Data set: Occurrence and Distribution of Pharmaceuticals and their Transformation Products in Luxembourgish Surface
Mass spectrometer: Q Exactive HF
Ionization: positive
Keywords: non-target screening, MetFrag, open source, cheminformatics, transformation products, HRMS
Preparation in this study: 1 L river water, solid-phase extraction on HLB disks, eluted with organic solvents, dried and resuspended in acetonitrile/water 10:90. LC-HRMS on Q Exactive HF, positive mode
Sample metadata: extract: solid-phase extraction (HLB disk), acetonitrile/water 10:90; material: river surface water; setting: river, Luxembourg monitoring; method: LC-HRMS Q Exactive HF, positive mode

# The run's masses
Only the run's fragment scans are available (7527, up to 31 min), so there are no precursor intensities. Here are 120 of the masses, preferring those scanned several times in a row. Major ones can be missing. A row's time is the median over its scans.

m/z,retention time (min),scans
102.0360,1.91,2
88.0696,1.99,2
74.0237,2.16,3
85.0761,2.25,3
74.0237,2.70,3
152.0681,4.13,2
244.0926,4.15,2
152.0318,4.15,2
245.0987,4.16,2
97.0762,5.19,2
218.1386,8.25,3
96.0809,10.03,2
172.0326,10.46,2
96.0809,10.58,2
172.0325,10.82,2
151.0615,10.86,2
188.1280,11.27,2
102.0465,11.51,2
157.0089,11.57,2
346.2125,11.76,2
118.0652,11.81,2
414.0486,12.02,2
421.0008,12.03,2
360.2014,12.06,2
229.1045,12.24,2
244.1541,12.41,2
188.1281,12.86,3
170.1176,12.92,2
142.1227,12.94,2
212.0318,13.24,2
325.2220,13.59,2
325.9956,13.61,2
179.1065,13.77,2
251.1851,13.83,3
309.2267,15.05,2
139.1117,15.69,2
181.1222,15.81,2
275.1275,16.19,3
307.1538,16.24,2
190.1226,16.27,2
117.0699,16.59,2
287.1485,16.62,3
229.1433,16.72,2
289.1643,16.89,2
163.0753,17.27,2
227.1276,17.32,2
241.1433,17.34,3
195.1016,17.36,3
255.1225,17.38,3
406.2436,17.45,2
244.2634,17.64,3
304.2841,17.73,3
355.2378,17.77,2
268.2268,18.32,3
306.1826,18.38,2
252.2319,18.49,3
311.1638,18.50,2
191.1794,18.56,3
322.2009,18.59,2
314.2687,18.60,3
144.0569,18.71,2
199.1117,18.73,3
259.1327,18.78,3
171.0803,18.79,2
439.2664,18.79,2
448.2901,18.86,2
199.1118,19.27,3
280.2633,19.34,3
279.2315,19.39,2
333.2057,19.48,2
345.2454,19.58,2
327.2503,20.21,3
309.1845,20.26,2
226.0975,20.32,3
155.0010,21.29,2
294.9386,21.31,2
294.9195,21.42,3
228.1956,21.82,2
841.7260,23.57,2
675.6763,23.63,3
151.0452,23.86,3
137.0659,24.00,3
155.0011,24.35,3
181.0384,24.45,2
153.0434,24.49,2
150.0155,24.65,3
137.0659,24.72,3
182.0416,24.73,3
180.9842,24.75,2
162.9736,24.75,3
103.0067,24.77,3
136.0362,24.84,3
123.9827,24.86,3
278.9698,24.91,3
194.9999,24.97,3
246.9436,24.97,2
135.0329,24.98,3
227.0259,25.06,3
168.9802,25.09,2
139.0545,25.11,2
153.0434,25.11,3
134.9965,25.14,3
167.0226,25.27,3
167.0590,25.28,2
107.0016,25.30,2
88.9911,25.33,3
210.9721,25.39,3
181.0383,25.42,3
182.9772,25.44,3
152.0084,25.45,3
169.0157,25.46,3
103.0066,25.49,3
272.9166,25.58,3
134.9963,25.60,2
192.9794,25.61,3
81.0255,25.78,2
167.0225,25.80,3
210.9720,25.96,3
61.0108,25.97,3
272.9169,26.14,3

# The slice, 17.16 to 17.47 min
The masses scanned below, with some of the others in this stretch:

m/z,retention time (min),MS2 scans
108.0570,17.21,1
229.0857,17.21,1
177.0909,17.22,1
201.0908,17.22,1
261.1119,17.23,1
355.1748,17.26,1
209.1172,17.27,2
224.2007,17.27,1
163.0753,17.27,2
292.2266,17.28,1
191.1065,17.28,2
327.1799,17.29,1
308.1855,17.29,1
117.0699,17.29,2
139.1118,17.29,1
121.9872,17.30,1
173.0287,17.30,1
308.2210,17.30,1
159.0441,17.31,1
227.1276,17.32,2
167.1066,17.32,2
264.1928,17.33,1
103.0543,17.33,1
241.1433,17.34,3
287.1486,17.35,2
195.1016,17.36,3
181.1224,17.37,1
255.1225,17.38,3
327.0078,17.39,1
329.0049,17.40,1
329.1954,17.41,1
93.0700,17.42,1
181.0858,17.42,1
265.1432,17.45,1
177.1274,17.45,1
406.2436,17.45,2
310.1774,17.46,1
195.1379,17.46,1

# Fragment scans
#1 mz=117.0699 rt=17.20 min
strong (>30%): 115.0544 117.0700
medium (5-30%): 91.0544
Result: Composition C9H9+; not identified further.

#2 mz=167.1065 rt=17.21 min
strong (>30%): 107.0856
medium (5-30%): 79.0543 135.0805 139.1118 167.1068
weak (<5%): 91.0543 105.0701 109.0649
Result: Composition C10H15O2+; not identified further.
Fragment ions:
  167.1068 = precursor
  139.1118 = C9H15O+
  135.0805 = C9H11O+
  107.0856 = C8H11+
  79.0543 = C6H7+

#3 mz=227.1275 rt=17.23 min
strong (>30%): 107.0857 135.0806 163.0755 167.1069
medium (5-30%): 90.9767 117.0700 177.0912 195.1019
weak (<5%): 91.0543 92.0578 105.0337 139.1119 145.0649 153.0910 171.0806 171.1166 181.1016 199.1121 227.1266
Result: C12H19O4+; most likely C12H18O4 as [M+H]+. No structure assigned.
Fragment ions:
  227.1266 = precursor
  195.1019 = C11H15O3+
  177.0912 = C11H13O2+
  167.1069 = C10H15O2+
  163.0755 = C10H11O2+
  135.0806 = C9H11O+
  117.0700 = C9H9+
  107.0857 = C8H11+
  91.0543 = C7H7+

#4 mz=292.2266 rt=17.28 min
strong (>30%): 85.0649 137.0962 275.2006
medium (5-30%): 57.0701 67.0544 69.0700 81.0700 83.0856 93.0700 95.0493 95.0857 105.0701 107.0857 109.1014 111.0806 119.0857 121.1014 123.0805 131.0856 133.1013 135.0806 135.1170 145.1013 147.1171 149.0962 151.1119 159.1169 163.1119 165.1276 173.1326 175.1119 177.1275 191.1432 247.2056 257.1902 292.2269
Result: Best ion formula, uncertain: C18H30NO2+.
Fragment ions:
  292.2269 = precursor
  275.2006 = C18H27O2+
  257.1902 = C18H25O+
  247.2056 = C17H27O+
  191.1432 = C13H19O+
  177.1275 = C12H17O+
  175.1119 = C12H15O+
  173.1326 = C13H17+
  165.1276 = C11H17O+
  163.1119 = C11H15O+
  159.1169 = C12H15+
  151.1119 = C10H15O+
  149.0962 = C10H13O+
  147.1171 = C11H15+
  145.1013 = C11H13+
  137.0962 = C9H13O+
  135.1170 = C10H15+
  135.0806 = C9H11O+
  133.1013 = C10H13+
  131.0856 = C10H11+
  123.0805 = C8H11O+
  121.1014 = C9H13+
  119.0857 = C9H11+
  111.0806 = C7H11O+
  109.1014 = C8H13+
  107.0857 = C8H11+
  105.0701 = C8H9+
  95.0857 = C7H11+
  95.0493 = C6H7O+
  93.0700 = C7H9+
  85.0649 = C5H9O+
  83.0856 = C6H11+
  81.0700 = C6H9+
  69.0700 = C5H9+
  67.0544 = C5H7+
  57.0701 = C4H9+

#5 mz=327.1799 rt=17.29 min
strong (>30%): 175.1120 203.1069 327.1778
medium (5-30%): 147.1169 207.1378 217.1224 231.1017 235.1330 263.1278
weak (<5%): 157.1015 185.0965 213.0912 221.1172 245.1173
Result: C17H27O6+; most likely C17H26O6 as [M+H]+. No structure assigned.
Fragment ions:
  327.1778 = precursor
  263.1278 = C15H19O4+
  235.1330 = C14H19O3+
  231.1017 = C14H15O3+
  217.1224 = C14H17O2+
  207.1378 = C13H19O2+
  175.1120 = C12H15O+
  147.1169 = C11H15+

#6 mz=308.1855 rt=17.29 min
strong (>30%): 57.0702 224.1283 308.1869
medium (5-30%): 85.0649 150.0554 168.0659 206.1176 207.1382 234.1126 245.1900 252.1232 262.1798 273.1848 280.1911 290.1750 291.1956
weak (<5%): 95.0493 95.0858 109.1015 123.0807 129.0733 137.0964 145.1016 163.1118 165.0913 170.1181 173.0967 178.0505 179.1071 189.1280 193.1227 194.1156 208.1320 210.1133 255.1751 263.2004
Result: C17H26NO4+; most likely C17H25NO4 as [M+H]+. No structure assigned.
Fragment ions:
  308.1869 = precursor
  290.1750 = C17H24NO3+
  280.1911 = C16H26NO3+
  262.1798 = C16H24NO2+
  252.1232 = C13H18NO4+
  234.1126 = C13H16NO3+
  224.1283 = C12H18NO3+
  207.1382 = C13H19O2+
  206.1176 = C12H16NO2+
  168.0659 = C8H10NO3+
  165.0913 = C10H13O2+
  163.1118 = C11H15O+
  150.0554 = C8H8NO2+
  137.0964 = C9H13O+
  109.1015 = C8H13+
  85.0649 = C5H9O+
  57.0702 = C4H9+

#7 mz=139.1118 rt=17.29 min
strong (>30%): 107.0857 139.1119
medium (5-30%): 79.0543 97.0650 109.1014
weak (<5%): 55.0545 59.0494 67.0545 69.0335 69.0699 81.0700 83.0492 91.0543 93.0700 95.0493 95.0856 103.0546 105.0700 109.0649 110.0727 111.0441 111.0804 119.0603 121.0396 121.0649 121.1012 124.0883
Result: Composition C9H15O+; not identified further.
Fragment ions:
  139.1119 = precursor
  121.1012 = C9H13+
  111.0804 = C7H11O+
  109.1014 = C8H13+
  109.0649 = C7H9O+
  107.0857 = C8H11+
  105.0700 = C8H9+
  97.0650 = C6H9O+
  95.0856 = C7H11+
  93.0700 = C7H9+
  91.0543 = C7H7+
  83.0492 = C5H7O+
  81.0700 = C6H9+
  79.0543 = C6H7+
  69.0335 = C4H5O+
  67.0545 = C5H7+
  59.0494 = C3H7O+

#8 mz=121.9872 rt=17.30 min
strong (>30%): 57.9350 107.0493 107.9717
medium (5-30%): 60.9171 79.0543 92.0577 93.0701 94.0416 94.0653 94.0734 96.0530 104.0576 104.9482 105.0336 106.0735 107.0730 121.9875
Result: Likely inorganic or metal-containing ion. This scan alone may not settle the call.

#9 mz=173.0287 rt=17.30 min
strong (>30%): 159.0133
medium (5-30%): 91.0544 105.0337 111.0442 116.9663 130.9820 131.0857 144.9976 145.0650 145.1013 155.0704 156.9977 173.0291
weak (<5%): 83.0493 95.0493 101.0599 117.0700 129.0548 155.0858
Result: Fragments with one fitting formula: 111.0442 C6H7O2+, 91.0544 C7H7+. No confident formula. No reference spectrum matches.

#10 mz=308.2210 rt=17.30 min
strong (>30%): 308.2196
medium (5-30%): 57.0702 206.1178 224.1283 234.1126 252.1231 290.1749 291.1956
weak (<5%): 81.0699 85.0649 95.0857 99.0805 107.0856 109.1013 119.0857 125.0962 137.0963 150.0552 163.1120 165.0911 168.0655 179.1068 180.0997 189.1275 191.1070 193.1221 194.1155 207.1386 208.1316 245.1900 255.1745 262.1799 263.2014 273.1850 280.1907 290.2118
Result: Precursor loses NH3 to 291.1956, H2O + NH3 to 273.1850, C2H6O to 262.1799. Fragments with one fitting formula: 137.0963 C9H13O+, 85.0649 C5H9O+, 57.0702 C4H9+. No confident formula. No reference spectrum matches.

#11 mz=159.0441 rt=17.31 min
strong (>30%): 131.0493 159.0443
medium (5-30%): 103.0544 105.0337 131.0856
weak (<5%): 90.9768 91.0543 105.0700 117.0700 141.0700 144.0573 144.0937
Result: Composition C10H7O2+; not identified further.
Fragment ions:
  159.0443 = precursor
  131.0493 = C9H7O+
  105.0337 = C7H5O+
  103.0544 = C8H7+
Candidates for C10H6O2 [M+H]+, with the chance of each:
  1,2-Naphthoquinone, O=C1C=Cc2ccccc2C1=O 0.11
  1,4-Naphthoquinone, O=C1C=CC(=O)c2ccccc21 0.10
  something else 0.79

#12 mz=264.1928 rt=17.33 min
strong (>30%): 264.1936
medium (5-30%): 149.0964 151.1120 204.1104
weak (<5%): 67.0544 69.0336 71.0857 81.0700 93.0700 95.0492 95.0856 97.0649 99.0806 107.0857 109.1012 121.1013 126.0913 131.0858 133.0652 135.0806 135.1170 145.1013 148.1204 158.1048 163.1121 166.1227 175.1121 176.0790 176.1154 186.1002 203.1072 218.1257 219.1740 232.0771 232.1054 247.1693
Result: Fragments with one fitting formula: 99.0806 C6H11O+, 97.0649 C6H9O+, 81.0700 C6H9+, 71.0857 C5H11+, 69.0336 C4H5O+, 67.0544 C5H7+. Tentative formulas, best first: C11H26N3O4+, score 0.36. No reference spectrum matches.

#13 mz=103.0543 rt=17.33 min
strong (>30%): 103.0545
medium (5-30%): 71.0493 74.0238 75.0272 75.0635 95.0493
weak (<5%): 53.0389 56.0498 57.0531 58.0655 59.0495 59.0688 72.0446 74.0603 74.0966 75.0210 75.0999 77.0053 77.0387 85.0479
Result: Composition C8H7+; not identified further. This ion alone may not settle the call.

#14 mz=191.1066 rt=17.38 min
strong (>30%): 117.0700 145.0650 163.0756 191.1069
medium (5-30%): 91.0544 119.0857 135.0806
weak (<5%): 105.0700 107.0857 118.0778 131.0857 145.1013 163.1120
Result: Composition C12H15O2+; not identified further.
Fragment ions:
  191.1069 = precursor
  163.0756 = C10H11O2+
  145.0650 = C10H9O+
  135.0806 = C9H11O+
  119.0857 = C9H11+
  117.0700 = C9H9+
  91.0544 = C7H7+

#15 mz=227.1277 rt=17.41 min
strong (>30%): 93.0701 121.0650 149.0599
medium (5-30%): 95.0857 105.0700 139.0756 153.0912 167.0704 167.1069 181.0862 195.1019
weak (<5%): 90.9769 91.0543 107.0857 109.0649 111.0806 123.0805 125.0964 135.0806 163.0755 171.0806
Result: C12H19O4+; most likely C12H18O4 as [M+H]+. No structure assigned.
Fragment ions:
  195.1019 = C11H15O3+
  181.0862 = C10H13O3+
  167.1069 = C10H15O2+
  167.0704 = C9H11O3+
  153.0912 = C9H13O2+
  149.0599 = C9H9O2+
  139.0756 = C8H11O2+
  121.0650 = C8H9O+
  107.0857 = C8H11+
  105.0700 = C8H9+
  95.0857 = C7H11+
  93.0701 = C7H9+

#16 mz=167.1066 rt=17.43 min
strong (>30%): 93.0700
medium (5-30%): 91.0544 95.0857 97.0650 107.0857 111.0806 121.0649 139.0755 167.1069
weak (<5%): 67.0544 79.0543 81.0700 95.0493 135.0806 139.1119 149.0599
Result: Composition C10H15O2+; not identified further.
Fragment ions:
  167.1069 = precursor
  139.0755 = C8H11O2+
  121.0649 = C8H9O+
  111.0806 = C7H11O+
  107.0857 = C8H11+
  97.0650 = C6H9O+
  95.0857 = C7H11+
  93.0700 = C7H9+
  91.0544 = C7H7+
  67.0544 = C5H7+

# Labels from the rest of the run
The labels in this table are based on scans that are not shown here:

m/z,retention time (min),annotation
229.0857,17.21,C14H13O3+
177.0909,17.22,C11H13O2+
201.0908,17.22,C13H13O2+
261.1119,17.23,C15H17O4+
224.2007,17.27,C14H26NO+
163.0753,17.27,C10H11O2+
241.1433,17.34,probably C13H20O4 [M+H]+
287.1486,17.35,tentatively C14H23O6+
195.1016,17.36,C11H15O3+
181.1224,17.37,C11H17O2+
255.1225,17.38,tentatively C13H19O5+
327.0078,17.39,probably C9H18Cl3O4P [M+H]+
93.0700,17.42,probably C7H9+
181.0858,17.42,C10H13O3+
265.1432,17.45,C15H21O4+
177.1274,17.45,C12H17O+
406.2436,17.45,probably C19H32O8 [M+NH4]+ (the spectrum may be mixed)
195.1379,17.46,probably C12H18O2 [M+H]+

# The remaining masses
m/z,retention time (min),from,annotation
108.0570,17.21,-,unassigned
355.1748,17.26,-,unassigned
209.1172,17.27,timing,probably [M+H-H2O]+ of the molecule that gives 227.1276 (C12H18O4)
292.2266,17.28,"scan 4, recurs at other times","tentatively C18H30NO2+ (perhaps background, or a peak's tail)"
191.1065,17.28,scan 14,C12H15O2+
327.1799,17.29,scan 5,probably C17H26O6 [M+H]+
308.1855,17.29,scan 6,probably C17H25NO4 [M+H]+
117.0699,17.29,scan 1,probably C9H9+
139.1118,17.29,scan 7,C9H15O+
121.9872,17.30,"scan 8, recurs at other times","probably an inorganic or metal-containing ion (perhaps background, or a peak's tail)"
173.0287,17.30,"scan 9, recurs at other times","unassigned (perhaps background, or a peak's tail)"
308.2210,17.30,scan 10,unassigned
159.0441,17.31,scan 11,C10H7O2+
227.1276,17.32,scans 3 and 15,probably C12H18O4 [M+H]+
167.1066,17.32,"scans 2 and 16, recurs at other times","C10H15O2+ (perhaps background, or a peak's tail)"
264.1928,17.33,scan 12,unassigned
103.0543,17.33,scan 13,probably C8H7+
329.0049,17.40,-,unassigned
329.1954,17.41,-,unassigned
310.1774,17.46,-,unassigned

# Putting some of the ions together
- At 17.32 min, 2 masses probably come from one molecule, C12H18O4: 227.1276 [M+H]+ and 209.1172 [M+H-H2O]+.